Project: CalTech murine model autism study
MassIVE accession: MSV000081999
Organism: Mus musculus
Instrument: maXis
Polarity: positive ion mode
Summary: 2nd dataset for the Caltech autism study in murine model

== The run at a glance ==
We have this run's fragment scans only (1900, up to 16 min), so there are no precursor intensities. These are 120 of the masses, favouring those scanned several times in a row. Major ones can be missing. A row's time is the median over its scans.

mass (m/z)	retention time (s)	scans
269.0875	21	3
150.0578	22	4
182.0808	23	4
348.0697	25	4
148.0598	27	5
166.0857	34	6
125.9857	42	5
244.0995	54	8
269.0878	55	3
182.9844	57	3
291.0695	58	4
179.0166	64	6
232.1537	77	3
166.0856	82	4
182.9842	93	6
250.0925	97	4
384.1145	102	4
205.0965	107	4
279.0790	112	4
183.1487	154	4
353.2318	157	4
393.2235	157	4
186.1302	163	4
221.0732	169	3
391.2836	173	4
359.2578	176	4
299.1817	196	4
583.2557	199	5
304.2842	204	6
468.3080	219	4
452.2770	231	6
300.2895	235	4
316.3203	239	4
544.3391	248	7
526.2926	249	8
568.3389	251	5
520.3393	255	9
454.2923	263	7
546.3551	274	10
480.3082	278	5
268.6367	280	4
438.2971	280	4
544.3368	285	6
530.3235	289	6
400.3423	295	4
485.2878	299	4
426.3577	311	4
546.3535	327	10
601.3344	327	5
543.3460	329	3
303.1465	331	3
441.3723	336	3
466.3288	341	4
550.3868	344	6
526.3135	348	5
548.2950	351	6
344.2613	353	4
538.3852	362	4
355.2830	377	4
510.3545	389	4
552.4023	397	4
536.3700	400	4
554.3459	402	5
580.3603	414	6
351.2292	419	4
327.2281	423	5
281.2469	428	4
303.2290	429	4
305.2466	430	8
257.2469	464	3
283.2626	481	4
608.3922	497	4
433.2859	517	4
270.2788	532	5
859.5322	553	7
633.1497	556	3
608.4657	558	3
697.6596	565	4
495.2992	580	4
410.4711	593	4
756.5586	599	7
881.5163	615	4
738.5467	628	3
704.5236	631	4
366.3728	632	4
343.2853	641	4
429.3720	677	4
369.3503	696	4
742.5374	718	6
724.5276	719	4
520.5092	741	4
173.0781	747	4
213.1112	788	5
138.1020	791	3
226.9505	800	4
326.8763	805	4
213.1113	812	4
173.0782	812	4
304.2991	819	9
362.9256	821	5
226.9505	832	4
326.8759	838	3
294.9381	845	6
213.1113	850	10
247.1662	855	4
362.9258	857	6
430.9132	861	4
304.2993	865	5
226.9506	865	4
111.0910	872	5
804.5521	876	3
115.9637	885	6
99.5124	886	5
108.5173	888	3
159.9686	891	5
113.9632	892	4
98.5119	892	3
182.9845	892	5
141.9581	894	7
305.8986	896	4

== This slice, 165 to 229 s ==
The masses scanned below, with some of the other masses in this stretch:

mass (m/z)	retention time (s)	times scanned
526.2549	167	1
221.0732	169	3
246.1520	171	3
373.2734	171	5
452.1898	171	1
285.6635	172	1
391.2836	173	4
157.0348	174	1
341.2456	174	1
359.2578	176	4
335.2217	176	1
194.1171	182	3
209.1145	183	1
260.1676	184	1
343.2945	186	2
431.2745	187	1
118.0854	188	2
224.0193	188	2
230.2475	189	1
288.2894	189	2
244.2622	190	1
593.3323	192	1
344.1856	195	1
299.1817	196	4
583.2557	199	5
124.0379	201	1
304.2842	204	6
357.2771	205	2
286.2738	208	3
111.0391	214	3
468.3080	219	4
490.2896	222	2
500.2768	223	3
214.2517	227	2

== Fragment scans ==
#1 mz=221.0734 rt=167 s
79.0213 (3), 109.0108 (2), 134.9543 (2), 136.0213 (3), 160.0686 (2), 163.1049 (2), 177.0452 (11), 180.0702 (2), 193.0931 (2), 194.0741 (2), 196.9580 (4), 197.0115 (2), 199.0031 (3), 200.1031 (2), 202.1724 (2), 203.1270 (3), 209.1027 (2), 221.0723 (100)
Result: Best ion formula, uncertain: C11H13N2OS+.

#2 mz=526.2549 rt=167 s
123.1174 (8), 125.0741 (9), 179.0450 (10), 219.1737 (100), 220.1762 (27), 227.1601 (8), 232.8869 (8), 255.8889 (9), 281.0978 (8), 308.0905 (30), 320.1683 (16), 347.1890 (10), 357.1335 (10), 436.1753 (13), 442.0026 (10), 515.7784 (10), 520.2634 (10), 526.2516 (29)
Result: By mass alone: 123.1174 C9H15+. Formula: undetermined. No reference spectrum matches.

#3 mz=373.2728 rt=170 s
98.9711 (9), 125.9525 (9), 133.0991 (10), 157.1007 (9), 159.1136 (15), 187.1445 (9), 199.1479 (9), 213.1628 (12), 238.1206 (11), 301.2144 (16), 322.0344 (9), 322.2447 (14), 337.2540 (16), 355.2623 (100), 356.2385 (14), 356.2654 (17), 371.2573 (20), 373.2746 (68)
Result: Composition C24H37O3+; not identified further.
Peak formulas, by exact mass:
  157.1007 C12H13+
  199.1479 C15H19+ (C9H18O3 lost)
  213.1628 C16H21+ (C8H16O3 lost)
  301.2144 C20H29O2+ (C4H8O lost)
  337.2540 C24H33O+ (2 H2O lost)
  355.2623 C24H35O2+ (H2O lost)
  373.2746 precursor

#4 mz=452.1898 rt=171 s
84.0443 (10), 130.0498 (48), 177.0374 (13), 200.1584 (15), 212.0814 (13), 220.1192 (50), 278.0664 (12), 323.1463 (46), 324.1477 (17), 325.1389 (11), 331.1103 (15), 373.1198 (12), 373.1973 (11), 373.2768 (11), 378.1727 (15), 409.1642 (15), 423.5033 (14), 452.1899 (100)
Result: Losses from the precursor: C5H7NO3 to 323.1463. By mass alone: 130.0498 C5H8NO3+, 84.0443 C4H6NO+. Formula: undetermined. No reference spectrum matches.

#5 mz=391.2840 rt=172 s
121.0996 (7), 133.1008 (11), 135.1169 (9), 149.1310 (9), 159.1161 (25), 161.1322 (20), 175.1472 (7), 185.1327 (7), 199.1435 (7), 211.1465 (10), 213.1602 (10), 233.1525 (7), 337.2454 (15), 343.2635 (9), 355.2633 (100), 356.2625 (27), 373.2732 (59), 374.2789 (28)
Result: Composition C24H39O4+; not identified further.
Peak formulas, by exact mass:
  133.1008 C10H13+
  135.1169 C10H15+
  149.1310 C11H17+
  159.1161 C12H15+
  161.1322 C12H17+
  175.1472 C13H19+
  185.1327 C14H17+
  211.1465 C16H19+
  233.1525 C15H21O2+ (C9H18O2 lost)
  343.2635 C23H35O2+ (CH4O2 lost)
  355.2633 C24H35O2+ (2 H2O lost)
  373.2732 C24H37O3+ (H2O lost)

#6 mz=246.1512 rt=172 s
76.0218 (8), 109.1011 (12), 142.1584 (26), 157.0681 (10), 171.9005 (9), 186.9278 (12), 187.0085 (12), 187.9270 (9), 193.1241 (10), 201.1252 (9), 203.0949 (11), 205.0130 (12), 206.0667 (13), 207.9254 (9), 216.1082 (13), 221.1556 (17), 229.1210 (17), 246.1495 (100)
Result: Best ion formula, uncertain: C12H24NO2S+. A better scan would help confirm this.

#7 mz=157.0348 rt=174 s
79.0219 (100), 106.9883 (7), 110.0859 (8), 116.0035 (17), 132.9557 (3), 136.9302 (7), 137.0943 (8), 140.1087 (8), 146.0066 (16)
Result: Composition C4H13O2S2+; not identified further.
Peak formulas, by exact mass:
  79.0219 C2H7OS+ (C2H6OS lost)

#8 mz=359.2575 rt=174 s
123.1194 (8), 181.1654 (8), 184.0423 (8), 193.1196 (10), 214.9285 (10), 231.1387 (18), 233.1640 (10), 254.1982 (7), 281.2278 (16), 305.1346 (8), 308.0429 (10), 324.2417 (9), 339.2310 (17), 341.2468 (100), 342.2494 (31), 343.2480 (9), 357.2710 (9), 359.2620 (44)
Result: Composition C23H35O3+; not identified further.
Peak formulas, by exact mass:
  231.1387 C15H19O2+ (C8H16O lost)
  281.2278 C21H29+ (C2H6O3 lost)
  341.2468 C23H33O2+ (H2O lost)

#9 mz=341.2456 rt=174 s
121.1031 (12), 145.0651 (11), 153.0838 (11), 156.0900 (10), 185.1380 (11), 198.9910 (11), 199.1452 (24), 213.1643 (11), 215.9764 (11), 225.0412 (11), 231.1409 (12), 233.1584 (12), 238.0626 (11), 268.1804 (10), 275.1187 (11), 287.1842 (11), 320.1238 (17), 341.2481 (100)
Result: Best ion formula, uncertain: C23H33O2+. A better scan would help confirm this. Some main peaks are unassigned, so the spectrum may be mixed.

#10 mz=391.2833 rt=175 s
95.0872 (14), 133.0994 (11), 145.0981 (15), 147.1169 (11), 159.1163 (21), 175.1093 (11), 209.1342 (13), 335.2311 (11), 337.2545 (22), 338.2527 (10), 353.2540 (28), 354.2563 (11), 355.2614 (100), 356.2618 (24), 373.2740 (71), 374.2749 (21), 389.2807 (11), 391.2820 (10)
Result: Composition C24H39O4+; not identified further.
Peak formulas, by exact mass:
  147.1169 C11H15+
  159.1163 C12H15+
  355.2614 C24H35O2+ (2 H2O lost)
  373.2740 C24H37O3+ (H2O lost)
  391.2820 precursor

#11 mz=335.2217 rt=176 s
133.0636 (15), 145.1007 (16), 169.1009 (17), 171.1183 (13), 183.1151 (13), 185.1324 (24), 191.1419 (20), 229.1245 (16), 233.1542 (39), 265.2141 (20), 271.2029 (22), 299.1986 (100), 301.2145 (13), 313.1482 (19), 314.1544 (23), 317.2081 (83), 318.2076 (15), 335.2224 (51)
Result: Composition C20H31O4+; not identified further.
Peak formulas, by exact mass:
  133.0636 C9H9O+
  145.1007 C11H13+ (C9H18O4 lost)
  169.1009 C13H13+
  183.1151 C14H15+
  185.1324 C14H17+ (C6H14O4 lost)
  191.1419 C13H19O+ (C7H12O3 lost)
  233.1542 C15H21O2+ (C5H10O2 lost)
  265.2141 C17H29O2+ (C3H2O2 lost)
  299.1986 C20H27O2+ (2 H2O lost)
  317.2081 C20H29O3+ (H2O lost)
  335.2224 precursor

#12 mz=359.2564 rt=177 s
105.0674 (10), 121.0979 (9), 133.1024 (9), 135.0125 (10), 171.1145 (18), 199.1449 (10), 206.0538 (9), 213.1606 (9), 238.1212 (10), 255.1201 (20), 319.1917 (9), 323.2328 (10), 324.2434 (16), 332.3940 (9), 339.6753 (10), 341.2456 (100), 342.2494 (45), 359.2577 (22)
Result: Ion C23H35O3+, likely [M+H]+ of C23H34O3; structure open. A better scan would help confirm this.
Peak formulas, by exact mass:
  324.2434 C23H32O+•
  341.2456 C23H33O2+ (H2O lost)
  359.2577 precursor

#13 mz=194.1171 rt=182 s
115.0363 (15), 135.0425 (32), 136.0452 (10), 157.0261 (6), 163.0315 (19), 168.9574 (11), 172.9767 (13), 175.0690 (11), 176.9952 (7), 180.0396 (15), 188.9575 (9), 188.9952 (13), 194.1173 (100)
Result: Best ion formula, uncertain: C11H16NO2+. Some main peaks are unassigned, so the spectrum may be mixed.

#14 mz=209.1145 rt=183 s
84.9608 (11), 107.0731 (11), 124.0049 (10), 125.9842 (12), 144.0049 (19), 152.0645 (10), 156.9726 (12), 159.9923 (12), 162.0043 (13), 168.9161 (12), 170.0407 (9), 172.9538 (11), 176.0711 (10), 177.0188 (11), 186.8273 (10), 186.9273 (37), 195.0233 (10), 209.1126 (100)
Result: Best ion formula, uncertain: C10H18NaO3+. This ion alone may not settle the call. Some main peaks are unassigned, so the spectrum may be mixed.

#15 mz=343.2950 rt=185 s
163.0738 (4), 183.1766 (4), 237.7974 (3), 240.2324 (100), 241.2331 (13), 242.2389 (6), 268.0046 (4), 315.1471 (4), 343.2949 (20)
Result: Composition C19H39N2O3+; not identified further.
Peak formulas, by exact mass:
  240.2324 C15H30NO+ (C4H9NO2 lost)
  343.2949 precursor

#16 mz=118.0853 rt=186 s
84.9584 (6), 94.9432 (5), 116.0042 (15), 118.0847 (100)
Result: Best ion formula, uncertain: C5H12NO2+. A better scan would help confirm this.

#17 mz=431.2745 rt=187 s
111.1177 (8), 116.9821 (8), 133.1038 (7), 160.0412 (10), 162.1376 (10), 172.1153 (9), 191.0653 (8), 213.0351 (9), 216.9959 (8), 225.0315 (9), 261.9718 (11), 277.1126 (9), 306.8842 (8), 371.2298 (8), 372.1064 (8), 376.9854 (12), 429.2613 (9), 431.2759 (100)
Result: Best ion formula, uncertain: C24H40NaO5+. A better scan would help confirm this.

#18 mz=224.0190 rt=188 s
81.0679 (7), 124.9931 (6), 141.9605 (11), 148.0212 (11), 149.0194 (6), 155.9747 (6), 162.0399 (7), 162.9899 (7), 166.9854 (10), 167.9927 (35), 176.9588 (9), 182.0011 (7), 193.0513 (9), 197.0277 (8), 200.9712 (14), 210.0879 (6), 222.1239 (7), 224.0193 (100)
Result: Best ion formula, uncertain: C10H10NOS2+. This spectrum alone may not be enough to confirm it.

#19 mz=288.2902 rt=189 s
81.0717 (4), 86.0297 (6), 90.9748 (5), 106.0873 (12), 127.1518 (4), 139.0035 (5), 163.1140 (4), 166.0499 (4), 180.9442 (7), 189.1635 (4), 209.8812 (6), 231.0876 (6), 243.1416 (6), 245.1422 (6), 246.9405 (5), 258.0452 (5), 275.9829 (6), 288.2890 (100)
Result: Best ion formula, uncertain: C17H38NO2+.

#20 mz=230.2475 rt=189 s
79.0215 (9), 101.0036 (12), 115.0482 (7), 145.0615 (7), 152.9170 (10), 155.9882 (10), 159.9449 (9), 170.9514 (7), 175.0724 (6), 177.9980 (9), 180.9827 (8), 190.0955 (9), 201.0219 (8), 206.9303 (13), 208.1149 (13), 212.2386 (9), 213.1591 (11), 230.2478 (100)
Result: Best ion formula, uncertain: C14H32NO+.

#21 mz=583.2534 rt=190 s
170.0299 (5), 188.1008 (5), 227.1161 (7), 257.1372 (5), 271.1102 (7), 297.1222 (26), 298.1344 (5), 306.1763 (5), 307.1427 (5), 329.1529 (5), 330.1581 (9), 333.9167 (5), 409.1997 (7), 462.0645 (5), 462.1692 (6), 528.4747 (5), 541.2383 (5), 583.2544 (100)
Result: Best ion formula, uncertain: C33H35N4O6+.
Peak formulas, by exact mass:
  227.1161 C14H15N2O+
  271.1102 C20H15O+
  297.1222 C17H17N2O3+
  298.1344 C20H16N3+
  307.1427 C19H19N2O2+
  329.1529 C23H21O2+
  330.1581 C21H20N3O+
  462.1692 C30H24NO4+ (C3H11N3O2 lost)
  583.2544 precursor

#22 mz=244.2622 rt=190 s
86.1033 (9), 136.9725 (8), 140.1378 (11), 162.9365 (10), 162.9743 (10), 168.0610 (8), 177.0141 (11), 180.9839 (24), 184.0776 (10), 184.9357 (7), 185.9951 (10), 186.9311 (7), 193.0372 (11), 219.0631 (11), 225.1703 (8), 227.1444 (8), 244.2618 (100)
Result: Best ion formula, uncertain: C15H34NO+. A better scan would help confirm this.

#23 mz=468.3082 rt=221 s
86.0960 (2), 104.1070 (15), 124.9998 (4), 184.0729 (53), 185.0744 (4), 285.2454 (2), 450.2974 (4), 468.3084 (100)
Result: lysophosphatidylcholine; LPC 14:0; C22H46NO7P; [M+H]+. Branching and the place of the chain on the backbone are not determined.
Peak formulas, by exact mass:
  104.1070 C5H14NO+
  124.9998 C2H6O4P+
  184.0729 C5H15NO4P+
  450.2974 C22H45NO6P+ (H2O lost)
  468.3084 precursor

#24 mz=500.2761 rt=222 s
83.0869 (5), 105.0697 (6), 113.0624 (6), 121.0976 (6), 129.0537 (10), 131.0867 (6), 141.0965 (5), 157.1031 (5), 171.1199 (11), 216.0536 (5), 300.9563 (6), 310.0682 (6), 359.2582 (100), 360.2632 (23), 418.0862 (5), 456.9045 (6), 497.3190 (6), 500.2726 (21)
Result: [M+H]+ of LPE 20:5, C25H42NO7P (rule-based lipid annotation).
Peak formulas, by exact mass:
  105.0697 C8H9+
  129.0537 C6H9O3+
  359.2582 C23H35O3+ (C2H8NO4P lost)
  500.2726 precursor

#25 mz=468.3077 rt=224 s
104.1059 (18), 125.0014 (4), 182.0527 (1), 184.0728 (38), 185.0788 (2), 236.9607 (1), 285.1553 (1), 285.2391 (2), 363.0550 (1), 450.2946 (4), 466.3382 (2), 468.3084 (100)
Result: lysophosphatidylcholine; LPC 14:0; C22H46NO7P; [M+H]+.
Peak formulas, by exact mass:
  104.1059 C5H14NO+
  184.0728 C5H15NO4P+
  450.2946 C22H45NO6P+ (H2O lost)
  468.3084 precursor

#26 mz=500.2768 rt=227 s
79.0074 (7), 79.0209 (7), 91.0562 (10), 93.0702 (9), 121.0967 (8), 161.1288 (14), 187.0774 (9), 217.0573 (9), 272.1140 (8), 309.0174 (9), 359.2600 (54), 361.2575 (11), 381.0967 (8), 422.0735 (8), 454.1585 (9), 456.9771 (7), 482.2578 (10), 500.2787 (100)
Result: lysophosphatidylethanolamine; LPE 20:5; C25H42NO7P; [M+H]+.
Peak formulas, by exact mass:
  93.0702 C7H9+
  500.2787 precursor

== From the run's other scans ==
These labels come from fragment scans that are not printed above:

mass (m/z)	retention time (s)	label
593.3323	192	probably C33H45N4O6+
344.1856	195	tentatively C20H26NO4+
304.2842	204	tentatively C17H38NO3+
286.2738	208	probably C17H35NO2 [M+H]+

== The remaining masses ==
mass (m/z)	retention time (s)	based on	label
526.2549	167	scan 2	unassigned
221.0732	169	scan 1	tentatively C11H13N2OS+
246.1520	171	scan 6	tentatively C12H24NO2S+
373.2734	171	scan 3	C24H37O3+
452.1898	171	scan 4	unassigned
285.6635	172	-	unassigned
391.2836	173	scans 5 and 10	C24H39O4+
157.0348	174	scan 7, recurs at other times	C4H13O2S2+ (perhaps background, or a peak's tail)
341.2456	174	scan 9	tentatively C23H33O2+ (the spectrum may be mixed)
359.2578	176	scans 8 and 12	probably C23H34O3 [M+H]+
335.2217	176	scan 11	C20H31O4+
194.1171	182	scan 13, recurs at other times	tentatively C11H16NO2+ (the spectrum may be mixed) (perhaps background, or a peak's tail)
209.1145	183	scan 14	tentatively C10H18NaO3+ (the spectrum may be mixed)
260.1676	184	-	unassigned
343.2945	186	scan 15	C19H39N2O3+
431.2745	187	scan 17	tentatively C24H40NaO5+
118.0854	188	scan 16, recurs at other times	tentatively C5H12NO2+ (perhaps background, or a peak's tail)
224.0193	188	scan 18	tentatively C10H10NOS2+
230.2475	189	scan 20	tentatively C14H32NO+
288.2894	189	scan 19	tentatively C17H38NO2+
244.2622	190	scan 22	tentatively C15H34NO+
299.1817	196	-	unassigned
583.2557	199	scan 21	tentatively C33H35N4O6+
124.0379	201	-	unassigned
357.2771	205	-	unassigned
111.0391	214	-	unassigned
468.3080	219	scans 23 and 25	LPC 14:0, C22H46NO7P [M+H]+
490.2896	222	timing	probably [M+Na]+ of the molecule that gives 468.3080 (LPC 14:0)
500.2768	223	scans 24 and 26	LPE 20:5, C25H42NO7P [M+H]+
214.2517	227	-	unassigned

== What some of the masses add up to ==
- At 219 s, 2 masses probably come from one molecule, LPC 14:0 (C22H46NO7P): 468.3080 [M+H]+ and 490.2896 [M+Na]+.